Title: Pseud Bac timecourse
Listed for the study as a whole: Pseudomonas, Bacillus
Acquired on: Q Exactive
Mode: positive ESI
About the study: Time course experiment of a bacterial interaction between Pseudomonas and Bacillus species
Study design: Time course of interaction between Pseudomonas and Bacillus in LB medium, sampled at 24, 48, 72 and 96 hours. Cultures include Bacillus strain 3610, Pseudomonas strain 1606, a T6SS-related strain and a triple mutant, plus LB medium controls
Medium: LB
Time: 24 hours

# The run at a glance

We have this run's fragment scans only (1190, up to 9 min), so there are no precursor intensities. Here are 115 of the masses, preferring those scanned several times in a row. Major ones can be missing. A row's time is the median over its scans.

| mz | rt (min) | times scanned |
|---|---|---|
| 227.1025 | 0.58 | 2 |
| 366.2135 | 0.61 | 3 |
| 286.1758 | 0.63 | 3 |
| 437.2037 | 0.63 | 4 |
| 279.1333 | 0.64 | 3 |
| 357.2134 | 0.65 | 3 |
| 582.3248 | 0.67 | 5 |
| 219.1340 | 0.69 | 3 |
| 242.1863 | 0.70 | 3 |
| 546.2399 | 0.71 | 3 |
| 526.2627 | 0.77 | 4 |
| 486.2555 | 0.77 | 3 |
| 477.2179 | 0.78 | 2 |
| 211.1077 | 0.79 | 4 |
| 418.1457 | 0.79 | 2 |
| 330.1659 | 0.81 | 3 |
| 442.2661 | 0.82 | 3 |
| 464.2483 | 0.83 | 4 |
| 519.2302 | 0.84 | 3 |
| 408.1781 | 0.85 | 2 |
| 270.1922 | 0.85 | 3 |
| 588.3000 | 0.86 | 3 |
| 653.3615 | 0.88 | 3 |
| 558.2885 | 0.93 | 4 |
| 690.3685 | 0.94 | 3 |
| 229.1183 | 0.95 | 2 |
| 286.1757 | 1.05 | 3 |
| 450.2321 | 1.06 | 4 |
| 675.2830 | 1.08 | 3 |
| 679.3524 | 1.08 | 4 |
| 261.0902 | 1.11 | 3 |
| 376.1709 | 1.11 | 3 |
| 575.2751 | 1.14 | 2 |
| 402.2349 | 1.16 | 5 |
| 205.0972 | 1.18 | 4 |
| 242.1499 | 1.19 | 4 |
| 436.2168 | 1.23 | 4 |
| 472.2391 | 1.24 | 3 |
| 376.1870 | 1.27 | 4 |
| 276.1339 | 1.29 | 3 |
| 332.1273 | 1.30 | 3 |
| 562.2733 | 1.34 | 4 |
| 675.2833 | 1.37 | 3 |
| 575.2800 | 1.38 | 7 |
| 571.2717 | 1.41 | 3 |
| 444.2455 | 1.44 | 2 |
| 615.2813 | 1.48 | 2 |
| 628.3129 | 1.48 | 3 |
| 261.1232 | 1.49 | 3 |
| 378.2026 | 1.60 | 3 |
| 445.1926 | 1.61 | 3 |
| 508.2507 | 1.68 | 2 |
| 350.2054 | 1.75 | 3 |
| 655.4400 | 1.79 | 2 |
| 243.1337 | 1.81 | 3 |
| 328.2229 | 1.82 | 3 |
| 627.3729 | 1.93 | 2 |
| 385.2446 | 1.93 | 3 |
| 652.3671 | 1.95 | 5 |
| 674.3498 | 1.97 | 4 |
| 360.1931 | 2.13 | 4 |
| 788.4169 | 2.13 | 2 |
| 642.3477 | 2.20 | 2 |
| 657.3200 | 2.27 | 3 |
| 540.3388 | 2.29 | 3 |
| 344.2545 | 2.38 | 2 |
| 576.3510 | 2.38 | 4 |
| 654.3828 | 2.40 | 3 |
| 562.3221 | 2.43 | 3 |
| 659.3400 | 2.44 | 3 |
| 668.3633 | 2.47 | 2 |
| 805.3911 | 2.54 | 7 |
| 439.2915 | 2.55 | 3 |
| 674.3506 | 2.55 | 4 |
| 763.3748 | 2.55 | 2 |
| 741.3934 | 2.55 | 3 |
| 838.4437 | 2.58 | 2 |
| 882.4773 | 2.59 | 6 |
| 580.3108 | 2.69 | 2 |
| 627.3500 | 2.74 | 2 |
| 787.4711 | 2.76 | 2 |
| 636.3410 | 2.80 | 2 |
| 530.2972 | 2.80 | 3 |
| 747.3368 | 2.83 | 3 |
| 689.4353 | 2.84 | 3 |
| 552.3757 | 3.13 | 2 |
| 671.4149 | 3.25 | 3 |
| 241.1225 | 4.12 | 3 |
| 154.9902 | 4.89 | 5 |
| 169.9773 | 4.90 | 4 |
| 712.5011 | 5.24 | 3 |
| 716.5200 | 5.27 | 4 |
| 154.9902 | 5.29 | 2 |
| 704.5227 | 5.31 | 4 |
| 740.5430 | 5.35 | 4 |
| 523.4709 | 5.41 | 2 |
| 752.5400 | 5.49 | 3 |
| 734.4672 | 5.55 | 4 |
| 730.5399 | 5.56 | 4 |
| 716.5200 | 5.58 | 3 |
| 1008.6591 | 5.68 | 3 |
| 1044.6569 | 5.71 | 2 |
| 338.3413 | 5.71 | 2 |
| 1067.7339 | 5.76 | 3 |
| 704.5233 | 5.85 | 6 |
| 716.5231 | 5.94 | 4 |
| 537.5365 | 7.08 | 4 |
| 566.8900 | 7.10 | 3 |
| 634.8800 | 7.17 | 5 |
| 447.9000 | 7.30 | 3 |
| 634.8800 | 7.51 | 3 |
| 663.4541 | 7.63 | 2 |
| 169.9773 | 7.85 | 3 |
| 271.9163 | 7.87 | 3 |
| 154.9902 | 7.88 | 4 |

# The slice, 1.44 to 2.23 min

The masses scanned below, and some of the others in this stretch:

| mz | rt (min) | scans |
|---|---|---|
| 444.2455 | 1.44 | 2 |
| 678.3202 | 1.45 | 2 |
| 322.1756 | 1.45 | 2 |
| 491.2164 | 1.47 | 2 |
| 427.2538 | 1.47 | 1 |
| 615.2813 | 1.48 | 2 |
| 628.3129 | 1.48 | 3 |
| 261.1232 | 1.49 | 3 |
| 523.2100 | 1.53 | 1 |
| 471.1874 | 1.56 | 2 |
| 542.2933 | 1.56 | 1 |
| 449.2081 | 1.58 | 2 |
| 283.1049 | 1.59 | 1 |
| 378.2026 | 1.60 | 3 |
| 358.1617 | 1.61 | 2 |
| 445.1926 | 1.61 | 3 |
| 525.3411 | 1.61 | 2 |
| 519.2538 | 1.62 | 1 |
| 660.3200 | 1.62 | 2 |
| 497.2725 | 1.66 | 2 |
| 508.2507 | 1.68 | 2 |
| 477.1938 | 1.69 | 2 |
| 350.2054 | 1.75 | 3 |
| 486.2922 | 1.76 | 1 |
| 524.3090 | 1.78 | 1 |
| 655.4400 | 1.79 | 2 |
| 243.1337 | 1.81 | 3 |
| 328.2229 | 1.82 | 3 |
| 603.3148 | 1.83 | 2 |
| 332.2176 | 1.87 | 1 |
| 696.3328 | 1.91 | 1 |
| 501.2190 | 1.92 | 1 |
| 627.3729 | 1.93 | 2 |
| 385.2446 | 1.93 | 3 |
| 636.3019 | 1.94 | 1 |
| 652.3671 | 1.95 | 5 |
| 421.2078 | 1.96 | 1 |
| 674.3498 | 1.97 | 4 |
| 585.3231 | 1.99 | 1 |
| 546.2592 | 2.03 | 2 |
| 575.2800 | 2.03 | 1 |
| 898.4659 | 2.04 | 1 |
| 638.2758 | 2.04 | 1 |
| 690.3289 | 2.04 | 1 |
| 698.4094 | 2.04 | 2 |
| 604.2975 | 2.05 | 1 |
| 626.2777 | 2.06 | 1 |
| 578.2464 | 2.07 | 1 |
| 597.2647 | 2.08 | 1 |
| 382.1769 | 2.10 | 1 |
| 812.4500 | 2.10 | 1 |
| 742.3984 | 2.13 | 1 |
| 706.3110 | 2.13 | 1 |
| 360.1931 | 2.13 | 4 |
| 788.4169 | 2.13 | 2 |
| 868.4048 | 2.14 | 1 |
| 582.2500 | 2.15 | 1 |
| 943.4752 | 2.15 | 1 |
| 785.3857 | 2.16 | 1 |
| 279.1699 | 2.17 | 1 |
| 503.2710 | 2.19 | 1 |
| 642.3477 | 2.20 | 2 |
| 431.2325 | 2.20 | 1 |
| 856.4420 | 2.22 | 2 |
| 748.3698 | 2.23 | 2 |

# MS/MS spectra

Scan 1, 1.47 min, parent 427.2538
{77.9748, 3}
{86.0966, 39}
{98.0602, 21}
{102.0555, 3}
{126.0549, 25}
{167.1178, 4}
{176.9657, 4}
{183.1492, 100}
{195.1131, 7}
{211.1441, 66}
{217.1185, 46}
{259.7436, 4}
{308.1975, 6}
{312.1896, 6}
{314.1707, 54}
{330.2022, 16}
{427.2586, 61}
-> Small ions: 126.0549 C6H8NO2+, 98.0602 C5H8NO+, 86.0966 C5H12N+. Possible markers: 86.0966 (leucine or isoleucine immonium).

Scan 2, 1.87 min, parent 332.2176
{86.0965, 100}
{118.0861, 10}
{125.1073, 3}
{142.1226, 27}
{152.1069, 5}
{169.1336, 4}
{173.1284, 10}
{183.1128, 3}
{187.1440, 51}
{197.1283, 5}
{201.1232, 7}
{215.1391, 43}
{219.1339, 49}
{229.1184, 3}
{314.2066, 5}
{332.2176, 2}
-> Tentatively Ile-Thr-Val, CCC(C)C(N)C(=O)NC(C(=O)NC(C(=O)O)C(C)C)C(C)O or a related isomer (C15H29N3O5, [M+H]+). Likely class: Polypeptides.
Possible structures for C15H29N3O5 [M+H]+ (probability): 41% Ile-Thr-Val, CCC(C)C(N)C(=O)NC(C(=O)NC(C(=O)O)C(C)C)C(C)O; 7% Leu-Thr-Val, CC(C)CC(N)C(=O)NC(C(=O)NC(C(=O)O)C(C)C)C(C)O; 52% something else
Fragment ions: 86.0965 C5H12N+; 118.0861 C5H12NO2+; 142.1226 C8H16NO+; 152.1069 C9H14NO+; 173.1284 C8H17N2O2+; 187.1440 C9H19N2O2+; 197.1283 C10H17N2O2+; 201.1232 C9H17N2O3+; 215.1391 C10H19N2O3+; 219.1339 C9H19N2O4+; 314.2066 C15H28N3O4+ loss of H2O; 332.2176 C15H30N3O5+ (precursor)

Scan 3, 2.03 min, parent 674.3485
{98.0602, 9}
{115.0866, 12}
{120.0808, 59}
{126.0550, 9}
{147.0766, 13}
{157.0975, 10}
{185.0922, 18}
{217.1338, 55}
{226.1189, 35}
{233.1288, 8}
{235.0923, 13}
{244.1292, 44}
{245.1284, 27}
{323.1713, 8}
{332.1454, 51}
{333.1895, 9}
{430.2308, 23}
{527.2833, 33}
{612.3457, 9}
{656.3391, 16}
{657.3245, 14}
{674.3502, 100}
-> Ion C30H49N7NaO9+, likely [M+Na]+ of C30H49N7O9; structure open. Likely class: Polypeptides. This ion alone may not settle the call.
Fragment ions: 98.0602 C5H8NO+; 115.0866 C5H11N2O+; 120.0808 C8H10N+; 126.0550 C6H8NO2+; 147.0766 C5H11N2O3+; 157.0975 C7H13N2O2+; 185.0922 C8H13N2O3+; 217.1338 C13H17N2O+; 226.1189 C10H16N3O3+; 233.1288 C13H17N2O2+; 245.1284 C14H17N2O2+; 656.3391 C30H47N7NaO8+ loss of H2O; 657.3245 C30H46N6NaO9+ loss of NH3; 674.3502 C30H49N7NaO9+ (precursor)

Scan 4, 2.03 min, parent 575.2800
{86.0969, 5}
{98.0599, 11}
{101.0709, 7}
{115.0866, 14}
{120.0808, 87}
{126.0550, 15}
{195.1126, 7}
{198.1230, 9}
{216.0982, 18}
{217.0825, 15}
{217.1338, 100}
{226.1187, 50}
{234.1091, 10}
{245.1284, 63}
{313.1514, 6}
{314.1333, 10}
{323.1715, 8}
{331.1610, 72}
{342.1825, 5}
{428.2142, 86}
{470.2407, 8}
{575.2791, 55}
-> Small ions: 126.0550 C6H8NO2+, 120.0808 C8H10N+, 115.0866 C5H11N2O+, 101.0709 C4H9N2O+, 98.0599 C5H8NO+, 86.0969 C5H12N+. Possible markers: 120.0808 (phenylalanine immonium).

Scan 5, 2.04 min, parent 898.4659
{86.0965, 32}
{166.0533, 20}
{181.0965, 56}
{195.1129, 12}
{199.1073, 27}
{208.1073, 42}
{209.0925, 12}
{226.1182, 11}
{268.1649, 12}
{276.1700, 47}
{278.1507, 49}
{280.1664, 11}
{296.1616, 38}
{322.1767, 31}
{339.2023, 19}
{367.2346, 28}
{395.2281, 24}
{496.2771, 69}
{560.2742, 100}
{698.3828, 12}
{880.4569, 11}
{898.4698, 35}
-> Mass differences fit H2O to 880.4569. Small ions: 86.0965 C5H12N+. Possible markers: 86.0965 (leucine or isoleucine immonium).

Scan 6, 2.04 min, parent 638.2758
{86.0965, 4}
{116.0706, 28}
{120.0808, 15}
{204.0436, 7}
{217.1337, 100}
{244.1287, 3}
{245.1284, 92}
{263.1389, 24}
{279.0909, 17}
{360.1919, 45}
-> Small ions: 120.0808 C8H10N+, 116.0706 C5H10NO2+. Tentative formulas, best first: C26H44N3O15+, score 0.11.

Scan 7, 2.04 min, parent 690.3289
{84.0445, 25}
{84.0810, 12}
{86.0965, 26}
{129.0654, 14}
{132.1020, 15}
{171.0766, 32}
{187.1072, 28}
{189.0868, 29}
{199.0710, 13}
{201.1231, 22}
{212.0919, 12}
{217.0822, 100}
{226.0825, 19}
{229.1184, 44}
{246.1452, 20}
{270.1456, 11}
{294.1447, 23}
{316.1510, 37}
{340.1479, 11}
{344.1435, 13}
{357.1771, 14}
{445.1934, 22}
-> Tentative composition C28H48N7O13+.
Fragment ions: 84.0445 C4H6NO+; 84.0810 C5H10N+; 86.0965 C5H12N+; 129.0654 C5H9N2O2+; 132.1020 C6H14NO2+; 171.0766 C7H11N2O3+; 187.1072 C8H15N2O3+; 189.0868 C7H13N2O4+; 199.0710 C8H11N2O4+; 201.1231 C9H17N2O3+; 212.0919 C10H14NO4+; 217.0822 C8H13N2O5+; 226.0825 C9H12N3O4+; 229.1184 C10H17N2O4+; 294.1447 C14H20N3O4+

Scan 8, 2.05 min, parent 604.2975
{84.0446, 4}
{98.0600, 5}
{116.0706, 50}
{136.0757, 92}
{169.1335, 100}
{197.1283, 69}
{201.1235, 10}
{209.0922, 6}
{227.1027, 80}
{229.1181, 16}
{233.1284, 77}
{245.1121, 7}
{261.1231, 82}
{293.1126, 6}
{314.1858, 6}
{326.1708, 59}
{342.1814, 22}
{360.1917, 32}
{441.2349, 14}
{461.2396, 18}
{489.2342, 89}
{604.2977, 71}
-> Likely beta-casochemotide-1, CC(C)C(NC(=O)C1CCCN1C(=O)C(N)Cc1ccc(O)cc1)C(=O)NC(CCC(=O)O)C(=O)N1CCCC1C(=O)O or a close isomer (C29H41N5O9, [M+H]+). Likely class: Polypeptides.
Fragment ions: 84.0446 C4H6NO+; 98.0600 C5H8NO+; 116.0706 C5H10NO2+; 136.0757 C8H10NO+; 169.1335 C9H17N2O+; 197.1283 C10H17N2O2+; 201.1235 C9H17N2O3+; 209.0922 C10H13N2O3+; 227.1027 C10H15N2O4+; 229.1181 C10H17N2O4+; 233.1284 C13H17N2O2+; 261.1231 C14H17N2O3+; 293.1126 C14H17N2O5+; 314.1858 C18H24N3O2+; 326.1708 C15H24N3O5+; 342.1814 C19H24N3O3+; 360.1917 C19H26N3O4+; 441.2349 C20H33N4O7+; 461.2396 C23H33N4O6+; 489.2342 C24H33N4O7+; 604.2977 C29H42N5O9+ (precursor)

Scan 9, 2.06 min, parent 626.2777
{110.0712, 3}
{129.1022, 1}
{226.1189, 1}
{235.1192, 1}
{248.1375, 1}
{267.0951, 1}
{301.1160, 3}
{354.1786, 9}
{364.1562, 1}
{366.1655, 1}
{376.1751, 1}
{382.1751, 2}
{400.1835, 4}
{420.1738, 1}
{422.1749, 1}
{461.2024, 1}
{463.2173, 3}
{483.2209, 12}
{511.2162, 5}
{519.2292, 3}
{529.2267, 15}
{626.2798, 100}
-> Elutes with scan 8, and the two masses fit one molecule, C29H41N5O9, as [M+H]+ there and [M+Na]+ here. Tentatively beta-casochemotide-1, CC(C)C(NC(=O)C1CCCN1C(=O)C(N)Cc1ccc(O)cc1)C(=O)NC(CCC(=O)O)C(=O)N1CCCC1C(=O)O or a related isomer (C29H41N5O9, [M+Na]+). Likely class: Polypeptides.
Fragment ions: 110.0712 C5H8N3+; 129.1022 C6H13N2O+; 226.1189 C10H16N3O3+; 235.1192 C11H15N4O2+; 248.1375 C11H19N3NaO2+; 267.0951 C10H16N2NaO5+; 301.1160 C14H18N2NaO4+; 366.1655 C17H24N3O6+; 483.2209 C23H32N4NaO6+; 511.2162 C24H32N4NaO7+; 529.2267 C24H34N4NaO8+ loss of C5H7NO; 626.2798 C29H41N5NaO9+ (precursor)

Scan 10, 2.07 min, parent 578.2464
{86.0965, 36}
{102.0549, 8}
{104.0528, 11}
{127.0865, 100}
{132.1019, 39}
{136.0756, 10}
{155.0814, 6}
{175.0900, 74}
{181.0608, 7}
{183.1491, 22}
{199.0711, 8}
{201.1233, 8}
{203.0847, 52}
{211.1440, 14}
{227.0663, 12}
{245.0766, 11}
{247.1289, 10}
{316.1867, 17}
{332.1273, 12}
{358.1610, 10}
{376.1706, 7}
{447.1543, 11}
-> Ion C23H40N5O10S+, likely [M+H]+ of C23H39N5O10S; structure open. A better scan would help confirm this.
Fragment ions: 86.0965 C5H12N+; 102.0549 C4H8NO2+; 104.0528 C4H10NS+; 127.0865 C6H11N2O+; 132.1019 C6H14NO2+; 136.0756 C8H10NO+; 155.0814 C7H11N2O2+; 175.0900 C7H15N2OS+; 181.0608 C8H9N2O3+; 183.1491 C10H19N2O+; 199.0711 C8H11N2O4+; 201.1233 C9H17N2O3+; 211.1440 C11H19N2O2+; 227.0663 C9H11N2O5+; 245.0766 C9H13N2O6+; 247.1289 C10H19N2O5+; 316.1867 C14H26N3O5+; 332.1273 C13H22N3O5S+; 358.1610 C15H24N3O7+; 447.1543 C17H27N4O8S+

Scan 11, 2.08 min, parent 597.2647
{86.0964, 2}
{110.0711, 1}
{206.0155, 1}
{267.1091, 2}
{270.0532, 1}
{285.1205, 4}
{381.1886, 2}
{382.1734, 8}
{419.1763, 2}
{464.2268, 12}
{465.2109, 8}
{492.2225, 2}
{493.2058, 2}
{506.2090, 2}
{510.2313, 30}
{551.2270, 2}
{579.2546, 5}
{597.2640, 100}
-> Tentatively NC(=O)CCC(NC(=O)C1CCCN1C(=O)C1CCCN1C(=O)C(N)Cc1ccccc1)C(=O)NC(CO)C(=O)O or a related isomer (C27H38N6O8, [M+Na]+).
Possible structures for C27H38N6O8 [M+Na]+ (probability): 25% NC(=O)CCC(NC(=O)C1CCCN1C(=O)C1CCCN1C(=O)C(N)Cc1ccccc1)C(=O)NC(CO)C(=O)O; 75% something else
Fragment ions: 86.0964 C5H12N+; 267.1091 C11H15N4O4+; 510.2313 C24H33N5NaO6+ loss of C3H5NO2; 579.2546 C27H36N6NaO7+ loss of H2O; 597.2640 C27H38N6NaO8+ (precursor)

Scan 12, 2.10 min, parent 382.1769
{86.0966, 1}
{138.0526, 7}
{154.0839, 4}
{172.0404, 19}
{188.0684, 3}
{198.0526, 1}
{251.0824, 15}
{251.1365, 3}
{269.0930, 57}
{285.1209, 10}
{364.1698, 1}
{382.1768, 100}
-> Tentative composition C16H29N3NaO4S+. This ion alone may not settle the call.
Fragment ions: 138.0526 C5H9NNaO2+; 154.0839 C6H13NNaO2+; 172.0404 C5H11NNaO2S+; 188.0684 C9H11NNaO2+; 251.0824 C10H16N2NaO2S+; 251.1365 C11H20N2NaO3+; 269.0930 C10H18N2NaO3S+; 382.1768 C16H29N3NaO4S+ (precursor)

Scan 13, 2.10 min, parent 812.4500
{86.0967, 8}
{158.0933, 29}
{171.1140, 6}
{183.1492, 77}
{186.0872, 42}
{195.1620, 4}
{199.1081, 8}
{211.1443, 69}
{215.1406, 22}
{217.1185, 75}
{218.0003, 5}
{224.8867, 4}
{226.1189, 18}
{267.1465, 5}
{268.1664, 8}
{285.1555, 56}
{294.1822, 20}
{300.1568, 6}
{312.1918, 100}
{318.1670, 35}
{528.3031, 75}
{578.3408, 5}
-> Tentative composition C36H62N9O12+.
Fragment ions: 86.0967 C5H12N+; 158.0933 C6H12N3O2+; 183.1492 C10H19N2O+; 186.0872 C7H12N3O3+; 199.1081 C9H15N2O3+; 211.1443 C11H19N2O2+; 217.1185 C9H17N2O4+; 226.1189 C10H16N3O3+; 268.1664 C13H22N3O3+; 294.1822 C15H24N3O3+; 300.1568 C14H18N7O+; 312.1918 C15H26N3O4+

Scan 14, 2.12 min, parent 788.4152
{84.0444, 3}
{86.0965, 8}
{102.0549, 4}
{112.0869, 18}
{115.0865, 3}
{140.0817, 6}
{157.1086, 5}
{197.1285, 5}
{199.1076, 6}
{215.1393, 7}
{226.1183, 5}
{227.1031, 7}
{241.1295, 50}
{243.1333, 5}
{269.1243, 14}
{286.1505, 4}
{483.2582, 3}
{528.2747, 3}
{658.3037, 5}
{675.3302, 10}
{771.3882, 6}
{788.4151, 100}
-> Ion C33H58N9O13+, likely [M+H]+ of C33H57N9O13; structure open.
Possible structures for C33H57N9O13 [M+H]+ (probability): 19% CC(C)CC(NC(=O)C(CCC(=O)O)NC(=O)C(CCC(=O)O)NC(=O)C(CC(C)C)NC(=O)C(CCC(=O)O)NC(=O)C(N)CCCN=C(N)N)C(=O)O; 81% something else
Fragment ions: 84.0444 C4H6NO+; 86.0965 C5H12N+; 102.0549 C4H8NO2+; 112.0869 C5H10N3+; 115.0865 C5H11N2O+; 140.0817 C6H10N3O+; 157.1086 C6H13N4O+; 197.1285 C10H17N2O2+; 199.1076 C9H15N2O3+; 215.1393 C10H19N2O3+; 226.1183 C10H16N3O3+; 241.1295 C10H17N4O3+; 658.3037 C27H44N7O12+; 675.3302 C27H47N8O12+; 771.3882 C33H55N8O13+ loss of NH3; 788.4151 C33H58N9O13+ (precursor)

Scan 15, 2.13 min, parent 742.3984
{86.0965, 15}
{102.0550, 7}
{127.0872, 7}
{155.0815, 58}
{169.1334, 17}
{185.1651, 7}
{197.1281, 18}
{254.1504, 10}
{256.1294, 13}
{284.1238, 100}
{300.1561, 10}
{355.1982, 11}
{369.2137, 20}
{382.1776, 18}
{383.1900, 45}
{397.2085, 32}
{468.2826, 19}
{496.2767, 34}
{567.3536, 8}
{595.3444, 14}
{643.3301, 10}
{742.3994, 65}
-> Tentatively CCC(C)C(NC(=O)C(CCC(=O)O)NC(=O)CNC(=O)C1CCCN1C(=O)C(N)C(C)C)C(=O)NC(C(=O)NC(CCC(=O)O)C(=O)O)C(C)C or a related isomer (C33H55N7O12, [M+H]+).
Fragment ions: 86.0965 C5H12N+; 102.0550 C4H8NO2+; 127.0872 C6H11N2O+; 155.0815 C7H11N2O2+; 169.1334 C9H17N2O+; 185.1651 C10H21N2O+; 197.1281 C10H17N2O2+; 254.1504 C12H20N3O3+; 256.1294 C11H18N3O4+; 284.1238 C12H18N3O5+; 355.1982 C16H27N4O5+; 369.2137 C17H29N4O5+; 468.2826 C22H38N5O6+; 643.3301 C28H47N6O11+ loss of C5H9NO; 742.3994 C33H56N7O12+ (precursor)

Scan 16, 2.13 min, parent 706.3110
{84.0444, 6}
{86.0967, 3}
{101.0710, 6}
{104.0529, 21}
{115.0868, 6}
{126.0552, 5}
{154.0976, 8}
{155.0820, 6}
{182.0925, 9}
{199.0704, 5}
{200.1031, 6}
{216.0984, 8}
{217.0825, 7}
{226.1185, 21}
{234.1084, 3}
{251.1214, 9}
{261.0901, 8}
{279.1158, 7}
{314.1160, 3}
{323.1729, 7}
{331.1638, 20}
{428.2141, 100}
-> Tentative composition C28H48N7O12S+. A better scan would help confirm this.
Fragment ions: 84.0444 C4H6NO+; 101.0710 C4H9N2O+; 104.0529 C4H10NS+; 115.0868 C5H11N2O+; 126.0552 C6H8NO2+; 154.0976 C7H12N3O+; 155.0820 C7H11N2O2+; 182.0925 C8H12N3O2+; 200.1031 C8H14N3O3+; 226.1185 C10H16N3O3+; 251.1214 C13H19N2OS+; 331.1638 C10H27N4O6S+

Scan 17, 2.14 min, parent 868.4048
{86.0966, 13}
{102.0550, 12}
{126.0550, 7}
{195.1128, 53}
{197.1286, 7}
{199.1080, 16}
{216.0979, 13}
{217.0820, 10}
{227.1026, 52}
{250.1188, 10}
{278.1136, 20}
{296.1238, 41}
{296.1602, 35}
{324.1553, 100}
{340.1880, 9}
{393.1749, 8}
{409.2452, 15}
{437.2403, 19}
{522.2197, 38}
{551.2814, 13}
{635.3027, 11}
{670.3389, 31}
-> Ion C37H58N9O15+, likely [M+H]+ of C37H57N9O15; structure open.
Fragment ions: 86.0966 C5H12N+; 102.0550 C4H8NO2+; 126.0550 C6H8NO2+; 195.1128 C10H15N2O2+; 197.1286 C10H17N2O2+; 199.1080 C9H15N2O3+; 216.0979 C8H14N3O4+; 217.0820 C8H13N2O5+; 227.1026 C10H15N2O4+; 250.1188 C12H16N3O3+; 278.1136 C13H16N3O4+; 296.1238 C13H18N3O5+; 296.1602 C14H22N3O4+; 324.1553 C15H22N3O5+; 393.1749 C17H29O10+

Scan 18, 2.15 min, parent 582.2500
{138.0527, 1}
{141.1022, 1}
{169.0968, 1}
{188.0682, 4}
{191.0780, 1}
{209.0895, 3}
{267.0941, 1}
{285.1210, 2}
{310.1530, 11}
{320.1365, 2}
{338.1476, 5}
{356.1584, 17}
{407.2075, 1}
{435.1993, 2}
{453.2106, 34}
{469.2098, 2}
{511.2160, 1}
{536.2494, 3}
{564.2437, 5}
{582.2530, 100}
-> Likely CC(N)C(=O)N1CCCC1C(=O)NC(Cc1ccccc1)C(=O)N1CCCC1C(=O)NC(CCC(=O)O)C(=O)O or a close isomer (C27H37N5O8, [M+Na]+).
Fragment ions: 188.0682 C9H11NNaO2+; 209.0895 C8H14N2NaO3+; 285.1210 C14H18N2NaO3+; 310.1530 C16H21N3NaO2+; 338.1476 C17H21N3NaO3+; 356.1584 C17H23N3NaO4+; 453.2106 C22H30N4NaO5+; 536.2494 C26H35N5NaO6+ loss of CH2O2; 564.2437 C27H35N5NaO7+ loss of H2O; 582.2530 C27H37N5NaO8+ (precursor)

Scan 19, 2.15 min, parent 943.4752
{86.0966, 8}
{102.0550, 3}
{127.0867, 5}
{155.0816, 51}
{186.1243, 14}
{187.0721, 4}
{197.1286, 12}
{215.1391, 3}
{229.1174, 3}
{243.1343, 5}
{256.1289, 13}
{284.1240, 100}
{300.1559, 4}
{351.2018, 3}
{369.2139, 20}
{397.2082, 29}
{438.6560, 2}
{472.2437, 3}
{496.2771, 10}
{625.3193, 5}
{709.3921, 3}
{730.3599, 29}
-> Small ions: 155.0816 C7H11N2O2+, 86.0966 C5H12N+.

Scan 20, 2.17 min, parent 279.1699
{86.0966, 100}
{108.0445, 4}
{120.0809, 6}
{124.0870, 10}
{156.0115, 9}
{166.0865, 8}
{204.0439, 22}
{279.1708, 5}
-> Ion C15H23N2O3+, likely [M+H]+ of C15H22N2O3; structure open. Likely class: Carboxylic acids and derivatives.
Possible structures for C15H22N2O3 [M+H]+ (probability): 16% H-Ile-Phe, CCC(C)C(N)C(=O)NC(Cc1ccccc1)C(=O)O; 12% H-Leu-Phe-OH, CC(C)CC(N)C(=O)NC(Cc1ccccc1)C(=O)O; 72% something else
Fragment ions: 86.0966 C5H12N+; 108.0445 C6H6NO+; 120.0809 C8H10N+; 166.0865 C9H12NO2+; 279.1708 C15H23N2O3+ (precursor)

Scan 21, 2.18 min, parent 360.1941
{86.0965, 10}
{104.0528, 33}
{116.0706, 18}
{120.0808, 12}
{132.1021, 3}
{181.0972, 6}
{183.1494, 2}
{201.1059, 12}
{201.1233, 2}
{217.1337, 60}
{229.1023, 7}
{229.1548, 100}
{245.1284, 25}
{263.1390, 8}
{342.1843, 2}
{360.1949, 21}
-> Ion C16H30N3O4S+, likely [M+H]+ of C16H29N3O4S; structure open. A better scan would help confirm this.
Possible structures for C16H29N3O4S [M+H]+ (probability): 14% Met-Pro-Leu, CSCCC(N)C(=O)N1CCCC1C(=O)NC(CC(C)C)C(=O)O; 12% Met-Pro-Ile, CCC(C)C(NC(=O)C1CCCN1C(=O)C(N)CCSC)C(=O)O; 74% something else
Fragment ions: 86.0965 C5H12N+; 104.0528 C4H10NS+; 116.0706 C5H10NO2+; 120.0808 C8H10N+; 181.0972 C9H13N2O2+; 201.1059 C9H17N2OS+; 217.1337 C13H17N2O+; 229.1548 C11H21N2O3+; 245.1284 C14H17N2O2+; 263.1390 C14H19N2O3+; 360.1949 C16H30N3O4S+ (precursor)

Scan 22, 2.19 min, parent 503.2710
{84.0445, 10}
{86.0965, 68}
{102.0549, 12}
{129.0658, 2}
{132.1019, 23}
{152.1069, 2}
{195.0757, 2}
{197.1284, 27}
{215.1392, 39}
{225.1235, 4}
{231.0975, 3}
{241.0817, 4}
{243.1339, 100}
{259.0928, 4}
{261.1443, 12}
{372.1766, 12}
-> Tentatively CC(C)CC(N)C(=O)NC(CCC(=O)O)C(=O)NC(CCC(=O)O)C(=O)NC(CC(C)C)C(=O)O or a related isomer (C22H38N4O9, [M+H]+). Likely class: Polypeptides.
Possible structures for C22H38N4O9 [M+H]+ (probability): 34% CC(C)CC(N)C(=O)NC(CCC(=O)O)C(=O)NC(CCC(=O)O)C(=O)NC(CC(C)C)C(=O)O; 66% something else
Fragment ions: 84.0445 C4H6NO+; 86.0965 C5H12N+; 102.0549 C4H8NO2+; 132.1019 C6H14NO2+; 197.1284 C10H17N2O2+; 215.1392 C10H19N2O3+; 241.0817 C10H13N2O5+; 243.1339 C11H19N2O4+; 259.0928 C10H15N2O6+; 261.1443 C11H21N2O5+; 372.1766 C16H26N3O7+

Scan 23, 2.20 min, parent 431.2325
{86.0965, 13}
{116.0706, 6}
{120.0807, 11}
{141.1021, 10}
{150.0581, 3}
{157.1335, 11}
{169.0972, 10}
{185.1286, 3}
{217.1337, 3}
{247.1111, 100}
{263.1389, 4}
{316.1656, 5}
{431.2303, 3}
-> Tentatively CCC(C)C(NC(=O)C(C)N)C(=O)N1CCCC1C(=O)NC(CCSC)C(=O)O or a related isomer (C19H34N4O5S, [M+H]+). Likely class: Polypeptides.
Possible structures for C19H34N4O5S [M+H]+ (probability): 35% CCC(C)C(NC(=O)C(C)N)C(=O)N1CCCC1C(=O)NC(CCSC)C(=O)O; 18% CSCCC(NC(=O)C1CCCN1C(=O)C(CC(C)C)NC(=O)C(C)N)C(=O)O; 47% something else
Fragment ions: 86.0965 C5H12N+; 116.0706 C5H10NO2+; 120.0807 C8H10N+; 141.1021 C7H13N2O+; 157.1335 C8H17N2O+; 169.0972 C8H13N2O2+; 247.1111 C10H19N2O3S+; 316.1656 C17H22N3O3+; 431.2303 C19H35N4O5S+ (precursor)

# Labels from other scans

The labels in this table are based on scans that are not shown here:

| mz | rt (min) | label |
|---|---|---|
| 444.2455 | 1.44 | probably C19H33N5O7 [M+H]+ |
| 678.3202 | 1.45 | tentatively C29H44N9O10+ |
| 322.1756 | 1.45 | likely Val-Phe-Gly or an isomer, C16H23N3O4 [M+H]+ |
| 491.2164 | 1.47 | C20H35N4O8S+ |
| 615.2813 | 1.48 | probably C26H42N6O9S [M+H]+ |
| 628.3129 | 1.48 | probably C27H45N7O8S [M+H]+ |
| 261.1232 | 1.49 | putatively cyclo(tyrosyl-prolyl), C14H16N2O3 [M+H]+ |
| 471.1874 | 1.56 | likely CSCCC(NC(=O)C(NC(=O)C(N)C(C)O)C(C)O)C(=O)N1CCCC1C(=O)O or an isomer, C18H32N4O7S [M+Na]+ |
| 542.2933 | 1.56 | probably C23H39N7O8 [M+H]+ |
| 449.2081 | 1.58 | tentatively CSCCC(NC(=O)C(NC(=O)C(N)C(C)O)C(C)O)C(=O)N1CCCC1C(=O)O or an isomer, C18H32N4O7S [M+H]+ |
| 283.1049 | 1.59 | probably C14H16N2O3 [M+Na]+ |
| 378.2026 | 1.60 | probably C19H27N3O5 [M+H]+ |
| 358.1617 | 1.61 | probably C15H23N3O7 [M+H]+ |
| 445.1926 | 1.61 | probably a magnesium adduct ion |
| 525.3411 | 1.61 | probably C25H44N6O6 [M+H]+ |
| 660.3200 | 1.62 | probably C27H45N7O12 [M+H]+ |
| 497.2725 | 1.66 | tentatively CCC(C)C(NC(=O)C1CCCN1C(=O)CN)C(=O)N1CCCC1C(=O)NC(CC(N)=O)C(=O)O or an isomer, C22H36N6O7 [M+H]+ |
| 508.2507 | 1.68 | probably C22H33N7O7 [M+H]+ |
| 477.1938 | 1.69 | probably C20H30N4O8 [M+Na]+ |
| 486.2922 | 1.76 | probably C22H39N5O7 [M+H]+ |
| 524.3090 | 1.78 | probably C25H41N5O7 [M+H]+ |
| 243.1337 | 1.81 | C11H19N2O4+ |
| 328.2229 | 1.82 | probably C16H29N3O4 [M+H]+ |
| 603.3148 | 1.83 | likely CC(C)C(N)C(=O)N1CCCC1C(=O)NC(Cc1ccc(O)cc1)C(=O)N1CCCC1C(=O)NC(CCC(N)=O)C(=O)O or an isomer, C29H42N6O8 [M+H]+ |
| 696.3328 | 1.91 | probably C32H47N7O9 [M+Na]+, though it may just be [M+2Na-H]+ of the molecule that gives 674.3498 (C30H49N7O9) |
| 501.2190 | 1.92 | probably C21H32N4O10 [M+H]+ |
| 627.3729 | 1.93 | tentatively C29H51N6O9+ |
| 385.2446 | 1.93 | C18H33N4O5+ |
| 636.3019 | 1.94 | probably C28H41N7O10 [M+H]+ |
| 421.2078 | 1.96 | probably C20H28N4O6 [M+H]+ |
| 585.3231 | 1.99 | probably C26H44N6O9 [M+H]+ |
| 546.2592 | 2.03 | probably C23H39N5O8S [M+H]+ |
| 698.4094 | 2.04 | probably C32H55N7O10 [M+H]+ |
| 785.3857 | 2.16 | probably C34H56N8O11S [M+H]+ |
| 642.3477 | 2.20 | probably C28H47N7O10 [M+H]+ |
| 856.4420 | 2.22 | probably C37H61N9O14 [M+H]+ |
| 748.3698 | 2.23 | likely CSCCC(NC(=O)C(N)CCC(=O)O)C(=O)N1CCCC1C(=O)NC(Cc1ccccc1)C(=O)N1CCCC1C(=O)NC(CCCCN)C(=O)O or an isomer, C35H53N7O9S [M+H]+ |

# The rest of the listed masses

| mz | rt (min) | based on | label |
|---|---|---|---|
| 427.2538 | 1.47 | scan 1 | unassigned |
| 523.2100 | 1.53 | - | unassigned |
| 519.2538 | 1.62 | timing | probably [M+Na]+ of the molecule that gives 497.2725 (C22H36N6O7) |
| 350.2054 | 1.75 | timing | probably [M+Na]+ of the molecule that gives 328.2229 (C16H29N3O4) |
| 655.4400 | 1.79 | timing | probably [2M+H]+ of the molecule that gives 328.2229 (C16H29N3O4) |
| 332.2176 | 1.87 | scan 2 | tentatively Ile-Thr-Val or an isomer, C15H29N3O5 [M+H]+ |
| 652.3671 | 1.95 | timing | probably [M+H]+ of the molecule that gives 674.3498 (C30H49N7O9) |
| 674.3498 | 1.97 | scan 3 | probably C30H49N7O9 [M+Na]+ |
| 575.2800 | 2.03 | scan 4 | unassigned |
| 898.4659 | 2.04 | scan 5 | unassigned |
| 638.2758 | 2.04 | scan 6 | unassigned |
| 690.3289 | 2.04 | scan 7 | tentatively C28H48N7O13+ |
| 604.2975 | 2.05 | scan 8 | likely beta-casochemotide-1 or an isomer, C29H41N5O9 [M+H]+ |
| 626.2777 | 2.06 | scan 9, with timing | probably [M+Na]+ of the molecule that gives 604.2975 (likely beta-casochemotide-1 or an isomer) |
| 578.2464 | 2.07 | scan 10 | probably C23H39N5O10S [M+H]+ |
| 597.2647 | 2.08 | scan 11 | tentatively NC(=O)CCC(NC(=O)C1CCCN1C(=O)C1CCCN1C(=O)C(N)Cc1ccccc1)C(=O)NC(CO)C(=O)O or an isomer, C27H38N6O8 [M+Na]+ |
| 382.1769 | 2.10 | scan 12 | tentatively C16H29N3NaO4S+ |
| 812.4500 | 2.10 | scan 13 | tentatively C36H62N9O12+ |
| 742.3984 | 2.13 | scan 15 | tentatively CCC(C)C(NC(=O)C(CCC(=O)O)NC(=O)CNC(=O)C1CCCN1C(=O)C(N)C(C)C)C(=O)NC(C(=O)NC(CCC(=O)O)C(=O)O)C(C)C or an isomer, C33H55N7O12 [M+H]+ |
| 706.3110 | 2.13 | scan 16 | tentatively C28H48N7O12S+ |
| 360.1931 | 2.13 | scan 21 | probably C16H29N3O4S [M+H]+ |
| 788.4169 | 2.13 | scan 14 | probably C33H57N9O13 [M+H]+ |
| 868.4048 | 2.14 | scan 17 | probably C37H57N9O15 [M+H]+ |
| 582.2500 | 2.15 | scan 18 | likely CC(N)C(=O)N1CCCC1C(=O)NC(Cc1ccccc1)C(=O)N1CCCC1C(=O)NC(CCC(=O)O)C(=O)O or an isomer, C27H37N5O8 [M+Na]+ |
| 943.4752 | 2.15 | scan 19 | unassigned |
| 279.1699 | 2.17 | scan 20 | probably C15H22N2O3 [M+H]+ |
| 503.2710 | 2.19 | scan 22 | tentatively CC(C)CC(N)C(=O)NC(CCC(=O)O)C(=O)NC(CCC(=O)O)C(=O)NC(CC(C)C)C(=O)O or an isomer, C22H38N4O9 [M+H]+ |
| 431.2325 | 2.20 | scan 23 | tentatively CCC(C)C(NC(=O)C(C)N)C(=O)N1CCCC1C(=O)NC(CCSC)C(=O)O or an isomer, C19H34N4O5S [M+H]+ |

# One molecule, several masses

- At 1.66 min, 2 masses probably come from one molecule, tentatively CCC(C)C(NC(=O)C1CCCN1C(=O)CN)C(=O)N1CCCC1C(=O)NC(CC(N)=O)C(=O)O or an isomer (C22H36N6O7): 497.2725 [M+H]+ and 519.2538 [M+Na]+.
- At 1.82 min, 3 masses probably come from one molecule, C16H29N3O4: 328.2229 [M+H]+, 350.2054 [M+Na]+ and 655.4400 [2M+H]+.
- At 1.97 min, 2 masses probably come from one molecule, C30H49N7O9: 674.3498 [M+Na]+ and 652.3671 [M+H]+.
- At 2.05 min, 2 masses probably come from one molecule, likely beta-casochemotide-1 or an isomer (C29H41N5O9): 604.2975 [M+H]+ and 626.2777 [M+Na]+.